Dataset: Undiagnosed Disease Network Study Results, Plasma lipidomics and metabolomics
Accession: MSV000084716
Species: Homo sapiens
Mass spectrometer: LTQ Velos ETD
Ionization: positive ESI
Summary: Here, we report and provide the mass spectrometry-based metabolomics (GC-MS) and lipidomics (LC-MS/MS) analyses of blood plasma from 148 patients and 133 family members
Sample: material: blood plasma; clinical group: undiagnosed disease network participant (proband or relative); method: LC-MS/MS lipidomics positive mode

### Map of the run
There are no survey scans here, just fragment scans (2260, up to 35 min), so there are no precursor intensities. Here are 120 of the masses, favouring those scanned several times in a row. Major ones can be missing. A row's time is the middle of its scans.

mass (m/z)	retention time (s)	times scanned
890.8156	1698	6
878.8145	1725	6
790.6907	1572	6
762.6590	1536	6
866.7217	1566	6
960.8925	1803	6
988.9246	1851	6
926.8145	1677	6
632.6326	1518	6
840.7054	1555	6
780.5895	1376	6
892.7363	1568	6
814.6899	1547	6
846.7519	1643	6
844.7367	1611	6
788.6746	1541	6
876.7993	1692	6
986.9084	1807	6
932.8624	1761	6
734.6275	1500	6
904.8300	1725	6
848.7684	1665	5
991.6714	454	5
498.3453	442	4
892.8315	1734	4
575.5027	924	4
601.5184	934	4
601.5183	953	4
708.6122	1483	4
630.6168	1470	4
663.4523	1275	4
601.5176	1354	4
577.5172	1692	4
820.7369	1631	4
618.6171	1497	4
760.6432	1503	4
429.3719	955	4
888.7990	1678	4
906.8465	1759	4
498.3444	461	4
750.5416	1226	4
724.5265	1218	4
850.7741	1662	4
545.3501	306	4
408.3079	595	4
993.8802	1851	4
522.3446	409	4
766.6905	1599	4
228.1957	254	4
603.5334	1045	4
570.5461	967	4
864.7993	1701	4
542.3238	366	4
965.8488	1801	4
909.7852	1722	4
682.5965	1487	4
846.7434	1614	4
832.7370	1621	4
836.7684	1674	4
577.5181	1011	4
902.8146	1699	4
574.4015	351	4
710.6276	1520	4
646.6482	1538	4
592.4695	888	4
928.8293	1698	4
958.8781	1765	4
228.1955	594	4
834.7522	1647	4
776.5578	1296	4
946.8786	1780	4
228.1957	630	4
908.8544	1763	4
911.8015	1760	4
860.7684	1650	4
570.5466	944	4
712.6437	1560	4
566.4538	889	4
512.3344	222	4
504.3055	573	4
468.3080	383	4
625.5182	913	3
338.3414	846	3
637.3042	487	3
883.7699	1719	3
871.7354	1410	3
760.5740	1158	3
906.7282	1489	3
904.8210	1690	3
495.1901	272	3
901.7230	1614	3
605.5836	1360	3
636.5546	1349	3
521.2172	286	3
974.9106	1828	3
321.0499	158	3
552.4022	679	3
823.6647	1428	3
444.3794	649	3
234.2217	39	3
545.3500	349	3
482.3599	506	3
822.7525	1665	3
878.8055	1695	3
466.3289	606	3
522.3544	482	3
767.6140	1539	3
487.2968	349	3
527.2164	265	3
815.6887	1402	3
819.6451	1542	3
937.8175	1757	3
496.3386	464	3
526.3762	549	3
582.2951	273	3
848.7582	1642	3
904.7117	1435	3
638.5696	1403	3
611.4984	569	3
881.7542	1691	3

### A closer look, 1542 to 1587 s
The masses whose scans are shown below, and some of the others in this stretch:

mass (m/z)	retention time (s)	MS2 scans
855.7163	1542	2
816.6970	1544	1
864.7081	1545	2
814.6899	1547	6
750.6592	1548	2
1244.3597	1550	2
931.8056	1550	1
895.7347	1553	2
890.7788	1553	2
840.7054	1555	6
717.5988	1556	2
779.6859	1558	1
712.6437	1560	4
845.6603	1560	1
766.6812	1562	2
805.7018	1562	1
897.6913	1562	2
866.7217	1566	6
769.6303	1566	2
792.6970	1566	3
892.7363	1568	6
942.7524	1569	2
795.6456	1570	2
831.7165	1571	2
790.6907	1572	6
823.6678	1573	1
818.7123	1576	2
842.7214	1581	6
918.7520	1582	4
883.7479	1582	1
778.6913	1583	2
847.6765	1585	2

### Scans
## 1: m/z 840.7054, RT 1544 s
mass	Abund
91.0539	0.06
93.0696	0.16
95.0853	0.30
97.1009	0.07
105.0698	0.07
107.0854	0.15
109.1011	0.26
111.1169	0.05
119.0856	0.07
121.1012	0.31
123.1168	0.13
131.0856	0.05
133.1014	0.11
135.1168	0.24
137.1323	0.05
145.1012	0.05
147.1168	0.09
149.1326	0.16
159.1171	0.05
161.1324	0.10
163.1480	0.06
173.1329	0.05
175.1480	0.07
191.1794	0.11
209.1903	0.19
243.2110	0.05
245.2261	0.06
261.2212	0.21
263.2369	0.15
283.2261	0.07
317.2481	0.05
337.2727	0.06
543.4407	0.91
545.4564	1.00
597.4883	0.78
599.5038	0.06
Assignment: [M+NH4]+ of TG 50:6, C53H90O6 (rule-based lipid annotation).
Peak formulas, by exact mass: 599.5038: C39H67O4+; 597.4883: C39H65O4+; 545.4564: C35H61O4+; 543.4407: C35H59O4+; 337.2727: C21H37O3+; 317.2481: C21H33O2+; 283.2261: C17H31O3+; 263.2369: C18H31O+; 261.2212: C18H29O+; 245.2261: C18H29+; 243.2110: C18H27+; 209.1903: C14H25O+; 191.1794: C14H23+; 175.1480: C13H19+; 173.1329: C13H17+; 163.1480: C12H19+; 161.1324: C12H17+; 159.1171: C12H15+; 149.1326: C11H17+; 147.1168: C11H15+; 145.1012: C11H13+; 137.1323: C10H17+; 135.1168: C10H15+; 133.1014: C10H13+; 131.0856: C10H11+; 123.1168: C9H15+; 121.1012: C9H13+; 119.0856: C9H11+; 111.1169: C8H15+; 109.1011: C8H13+; 107.0854: C8H11+; 105.0698: C8H9+; 97.1009: C7H13+; 95.0853: C7H11+; 93.0696: C7H9+; 91.0539: C7H7+

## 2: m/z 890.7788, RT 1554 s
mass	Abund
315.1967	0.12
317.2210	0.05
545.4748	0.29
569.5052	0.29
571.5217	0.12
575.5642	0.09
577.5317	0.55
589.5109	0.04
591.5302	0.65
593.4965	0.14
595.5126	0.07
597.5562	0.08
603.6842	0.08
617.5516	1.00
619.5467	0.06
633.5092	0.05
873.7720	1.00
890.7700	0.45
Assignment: Ion formula probably C55H104NO7+. A better scan would help confirm this.

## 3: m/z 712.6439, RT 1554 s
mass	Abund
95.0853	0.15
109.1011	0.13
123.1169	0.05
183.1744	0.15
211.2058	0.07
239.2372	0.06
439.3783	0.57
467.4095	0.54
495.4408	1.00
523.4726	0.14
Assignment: triacylglycerol; TG 40:0; C43H82O6; [M+NH4]+. Sum composition; the individual chains are not resolved.
Peak formulas, by exact mass: 523.4726: C33H63O4+; 495.4408: C31H59O4+; 467.4095: C29H55O4+; 439.3783: C27H51O4+; 239.2372: C16H31O+; 211.2058: C14H27O+; 183.1744: C12H23O+; 123.1169: C9H15+; 109.1011: C8H13+; 95.0853: C7H11+

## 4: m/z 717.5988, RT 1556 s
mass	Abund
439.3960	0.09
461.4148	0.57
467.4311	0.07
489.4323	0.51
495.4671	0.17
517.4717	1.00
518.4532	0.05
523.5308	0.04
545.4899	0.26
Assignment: Comes out with scan 3, and together they fit one molecule, C43H82O6, as [M+NH4]+ there and [M+Na]+ here. So this ion is probably C43H82NaO6+.

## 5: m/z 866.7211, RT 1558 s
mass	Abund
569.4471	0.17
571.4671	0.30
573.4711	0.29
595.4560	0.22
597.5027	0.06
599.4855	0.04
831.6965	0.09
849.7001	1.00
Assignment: Ion formula probably C55H96NO6+. A better scan would help confirm this.

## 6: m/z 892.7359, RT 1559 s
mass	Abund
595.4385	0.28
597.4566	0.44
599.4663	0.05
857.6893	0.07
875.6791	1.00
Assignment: Ion formula probably C57H98NO6+. Much of the strong signal is not assigned to this ion.

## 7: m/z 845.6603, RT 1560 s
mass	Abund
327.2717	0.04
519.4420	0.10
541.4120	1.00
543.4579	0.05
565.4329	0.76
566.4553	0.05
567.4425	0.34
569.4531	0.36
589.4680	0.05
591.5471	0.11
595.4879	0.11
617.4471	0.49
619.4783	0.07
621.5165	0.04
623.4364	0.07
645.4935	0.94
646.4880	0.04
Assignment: Composition C53H90NaO6+; not identified further. A better scan would help confirm this.

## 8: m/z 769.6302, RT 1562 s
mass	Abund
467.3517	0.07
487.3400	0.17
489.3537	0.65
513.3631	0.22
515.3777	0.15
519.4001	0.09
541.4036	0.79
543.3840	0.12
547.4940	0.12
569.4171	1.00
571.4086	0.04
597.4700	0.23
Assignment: Ion formula probably C47H86NaO6+. A better scan would help confirm this. Estimated probability 0.71.
Peak formulas, by exact mass: 569.4171: C34H58NaO5+; 547.4940: C32H67O6+; 519.4001: C30H56NaO5+; 489.3537: C28H50NaO5+; 487.3400: C28H48NaO5+

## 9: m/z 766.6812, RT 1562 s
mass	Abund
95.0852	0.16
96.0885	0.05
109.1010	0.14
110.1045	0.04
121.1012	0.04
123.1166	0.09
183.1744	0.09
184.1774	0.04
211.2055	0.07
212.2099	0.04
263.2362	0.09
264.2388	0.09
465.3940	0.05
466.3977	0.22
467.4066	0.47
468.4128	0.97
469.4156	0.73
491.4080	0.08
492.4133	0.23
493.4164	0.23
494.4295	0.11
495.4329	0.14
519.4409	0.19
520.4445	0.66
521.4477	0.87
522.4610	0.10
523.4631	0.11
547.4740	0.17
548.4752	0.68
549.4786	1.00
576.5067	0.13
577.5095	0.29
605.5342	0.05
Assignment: Ion formula probably C47H90NO6+. The selected precursor is its M+2 isotope peak.

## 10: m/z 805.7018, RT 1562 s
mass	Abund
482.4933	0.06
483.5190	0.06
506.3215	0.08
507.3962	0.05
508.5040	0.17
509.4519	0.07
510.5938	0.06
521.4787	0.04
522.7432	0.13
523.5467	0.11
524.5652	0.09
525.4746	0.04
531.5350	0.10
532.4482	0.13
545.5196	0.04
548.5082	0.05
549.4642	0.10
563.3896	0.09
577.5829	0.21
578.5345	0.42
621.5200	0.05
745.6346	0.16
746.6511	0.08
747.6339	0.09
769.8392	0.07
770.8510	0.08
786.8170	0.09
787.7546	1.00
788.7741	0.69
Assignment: Ion formula probably C49H93N2O6+. Another ion of the same compound would help confirm this.

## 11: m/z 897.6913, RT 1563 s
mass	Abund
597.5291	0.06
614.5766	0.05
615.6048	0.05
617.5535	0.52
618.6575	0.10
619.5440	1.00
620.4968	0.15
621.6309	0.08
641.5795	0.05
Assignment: C57H94NaO6+; most likely C57H94O6 as [M+Na]+. No structure assigned. Estimated probability 0.89. Likely class: Glycerolipids. A better scan would help confirm this.

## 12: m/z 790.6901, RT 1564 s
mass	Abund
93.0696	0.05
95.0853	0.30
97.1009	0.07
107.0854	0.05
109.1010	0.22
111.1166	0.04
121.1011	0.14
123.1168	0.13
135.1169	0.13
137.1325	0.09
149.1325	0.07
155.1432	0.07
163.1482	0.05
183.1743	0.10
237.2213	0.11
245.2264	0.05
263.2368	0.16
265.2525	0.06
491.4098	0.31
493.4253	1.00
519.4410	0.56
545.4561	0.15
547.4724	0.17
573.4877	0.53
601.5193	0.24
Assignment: triacylglycerol; TG 46:3; C49H88O6; [M+NH4]+.
Peak formulas, by exact mass: 601.5193: C39H69O4+; 573.4877: C37H65O4+; 547.4724: C35H63O4+; 545.4561: C35H61O4+; 519.4410: C33H59O4+; 493.4253: C31H57O4+; 491.4098: C31H55O4+; 265.2525: C18H33O+; 263.2368: C18H31O+; 245.2264: C18H29+; 237.2213: C16H29O+; 183.1743: C12H23O+; 163.1482: C12H19+; 155.1432: C10H19O+; 149.1325: C11H17+; 137.1325: C10H17+; 135.1169: C10H15+; 123.1168: C9H15+; 121.1011: C9H13+; 111.1166: C8H15+; 109.1010: C8H13+; 107.0854: C8H11+; 97.1009: C7H13+; 95.0853: C7H11+; 93.0696: C7H9+

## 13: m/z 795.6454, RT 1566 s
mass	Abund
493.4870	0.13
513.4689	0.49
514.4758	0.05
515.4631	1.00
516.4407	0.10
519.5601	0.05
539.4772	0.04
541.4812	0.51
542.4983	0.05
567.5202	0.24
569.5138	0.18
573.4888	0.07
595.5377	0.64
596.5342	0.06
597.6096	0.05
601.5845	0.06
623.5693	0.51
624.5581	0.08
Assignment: Appears at about the same time as scan 12, and the two masses fit one molecule, C49H88O6, as [M+NH4]+ there and [M+Na]+ here. So this ion is probably C49H88NaO6+.

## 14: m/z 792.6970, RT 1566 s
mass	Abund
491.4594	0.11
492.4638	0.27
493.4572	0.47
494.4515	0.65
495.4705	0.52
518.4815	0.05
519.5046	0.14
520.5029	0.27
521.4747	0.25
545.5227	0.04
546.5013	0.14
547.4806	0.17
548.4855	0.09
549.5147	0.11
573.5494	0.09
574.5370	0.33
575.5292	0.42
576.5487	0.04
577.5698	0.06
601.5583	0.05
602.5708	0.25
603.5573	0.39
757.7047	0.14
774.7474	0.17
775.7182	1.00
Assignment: Ion formula probably C49H92NO6+. The selected precursor is its M+2 isotope peak.

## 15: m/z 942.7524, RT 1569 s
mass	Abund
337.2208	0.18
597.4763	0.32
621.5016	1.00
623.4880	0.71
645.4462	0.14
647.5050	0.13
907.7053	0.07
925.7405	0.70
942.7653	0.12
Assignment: Ion formula probably C61H100NO6+. Estimated probability 0.80. Likely class: Glycerolipids.
Peak formulas, by exact mass: 647.5050: C43H67O4+; 623.4880: C40H65NO4+•; 621.5016: C45H65O+; 597.4763: C38H63NO4+•

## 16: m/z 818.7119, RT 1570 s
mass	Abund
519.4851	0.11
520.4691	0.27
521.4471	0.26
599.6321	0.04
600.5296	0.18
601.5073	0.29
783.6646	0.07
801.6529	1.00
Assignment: Ion formula probably C51H94NO6+. The selected precursor is its M+2 isotope peak.

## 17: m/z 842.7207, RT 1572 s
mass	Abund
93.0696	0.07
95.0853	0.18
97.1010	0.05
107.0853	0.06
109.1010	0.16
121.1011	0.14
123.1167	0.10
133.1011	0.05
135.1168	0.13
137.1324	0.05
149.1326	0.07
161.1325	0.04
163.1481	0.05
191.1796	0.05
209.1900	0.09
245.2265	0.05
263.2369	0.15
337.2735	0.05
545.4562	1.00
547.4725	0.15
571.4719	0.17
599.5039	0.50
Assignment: Level 3: TG 50:5 | C53H92O6 | [M+NH4]+.
Peak formulas, by exact mass: 599.5039: C39H67O4+; 571.4719: C37H63O4+; 547.4725: C35H63O4+; 545.4562: C35H61O4+; 337.2735: C21H37O3+; 263.2369: C18H31O+; 245.2265: C18H29+; 209.1900: C14H25O+; 191.1796: C14H23+; 163.1481: C12H19+; 161.1325: C12H17+; 149.1326: C11H17+; 137.1324: C10H17+; 135.1168: C10H15+; 133.1011: C10H13+; 123.1167: C9H15+; 121.1011: C9H13+; 109.1010: C8H13+; 107.0853: C8H11+; 97.1010: C7H13+; 95.0853: C7H11+; 93.0696: C7H9+

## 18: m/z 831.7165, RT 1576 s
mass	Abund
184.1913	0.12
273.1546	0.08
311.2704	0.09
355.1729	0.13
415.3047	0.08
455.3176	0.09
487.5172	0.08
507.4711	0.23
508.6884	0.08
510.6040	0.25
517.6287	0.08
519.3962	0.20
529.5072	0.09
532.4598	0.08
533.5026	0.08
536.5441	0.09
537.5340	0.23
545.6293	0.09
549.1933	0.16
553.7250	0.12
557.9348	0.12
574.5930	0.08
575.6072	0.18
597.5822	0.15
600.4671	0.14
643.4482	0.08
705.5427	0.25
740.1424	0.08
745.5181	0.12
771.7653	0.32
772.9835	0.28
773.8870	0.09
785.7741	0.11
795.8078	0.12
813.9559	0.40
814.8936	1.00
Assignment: Ion formula probably C51H95N2O6+. Another ion of the same compound would help confirm this.

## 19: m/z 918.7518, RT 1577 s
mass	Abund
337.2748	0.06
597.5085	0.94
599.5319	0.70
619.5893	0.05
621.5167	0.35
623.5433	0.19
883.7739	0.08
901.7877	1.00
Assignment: Ion formula probably C59H100NO6+.

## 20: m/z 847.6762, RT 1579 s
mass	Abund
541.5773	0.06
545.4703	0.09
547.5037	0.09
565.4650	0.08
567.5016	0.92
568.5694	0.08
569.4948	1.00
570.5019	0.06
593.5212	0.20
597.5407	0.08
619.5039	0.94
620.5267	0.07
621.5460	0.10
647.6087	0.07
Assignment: Elutes with scan 17, and the two masses fit one molecule, C53H92O6, as [M+NH4]+ there and [M+Na]+ here. That would make the ion C53H92NaO6+.
Peak formulas, by exact mass: 647.6087: C44H80NaO+; 621.5460: C39H73O5+; 619.5039: C40H68NaO3+; 569.4948: C38H65O3+; 547.5037: C34H68NaO3+

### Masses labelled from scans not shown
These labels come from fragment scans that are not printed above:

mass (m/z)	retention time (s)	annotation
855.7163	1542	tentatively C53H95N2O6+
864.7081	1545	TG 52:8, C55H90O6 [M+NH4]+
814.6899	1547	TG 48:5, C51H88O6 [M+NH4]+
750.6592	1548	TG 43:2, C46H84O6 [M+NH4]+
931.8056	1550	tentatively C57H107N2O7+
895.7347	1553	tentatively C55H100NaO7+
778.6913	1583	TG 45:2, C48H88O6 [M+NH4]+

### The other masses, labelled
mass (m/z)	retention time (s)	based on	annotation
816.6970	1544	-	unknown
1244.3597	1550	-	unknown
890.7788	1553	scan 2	tentatively C55H104NO7+
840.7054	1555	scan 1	TG 50:6, C53H90O6 [M+NH4]+
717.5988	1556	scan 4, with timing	probably [M+Na]+ of the molecule that gives 712.6437 (TG 40:0)
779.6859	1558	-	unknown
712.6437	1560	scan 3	TG 40:0, C43H82O6 [M+NH4]+
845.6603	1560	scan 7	probably C53H90NaO6+
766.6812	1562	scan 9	perhaps an isotope peak of C47H90NO6+
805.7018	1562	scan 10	tentatively C49H93N2O6+
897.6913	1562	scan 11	probably C57H94O6 [M+Na]+
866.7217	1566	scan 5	tentatively C55H96NO6+
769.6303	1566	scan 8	tentatively C47H86NaO6+
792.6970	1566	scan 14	perhaps an isotope peak of C49H92NO6+
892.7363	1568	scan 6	tentatively C57H98NO6+ (the spectrum may be mixed)
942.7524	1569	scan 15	tentatively C61H100NO6+
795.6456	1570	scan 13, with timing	probably [M+Na]+ of the molecule that gives 790.6907 (TG 46:3)
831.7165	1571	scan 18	tentatively C51H95N2O6+
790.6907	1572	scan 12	TG 46:3, C49H88O6 [M+NH4]+
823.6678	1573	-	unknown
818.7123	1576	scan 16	perhaps an isotope peak of C51H94NO6+
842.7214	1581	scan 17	TG 50:5, C53H92O6 [M+NH4]+
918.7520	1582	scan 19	tentatively C59H100NO6+
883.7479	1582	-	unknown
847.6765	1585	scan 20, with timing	probably [M+Na]+ of the molecule that gives 842.7214 (TG 50:5)

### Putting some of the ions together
- At 1560 s, 2 masses probably come from one molecule, TG 40:0 (C43H82O6): 712.6437 [M+NH4]+ and 717.5988 [M+Na]+.
- At 1572 s, 2 masses probably come from one molecule, TG 46:3 (C49H88O6): 790.6907 [M+NH4]+ and 795.6456 [M+Na]+.
- At 1581 s, 2 masses probably come from one molecule, TG 50:5 (C53H92O6): 842.7214 [M+NH4]+ and 847.6765 [M+Na]+.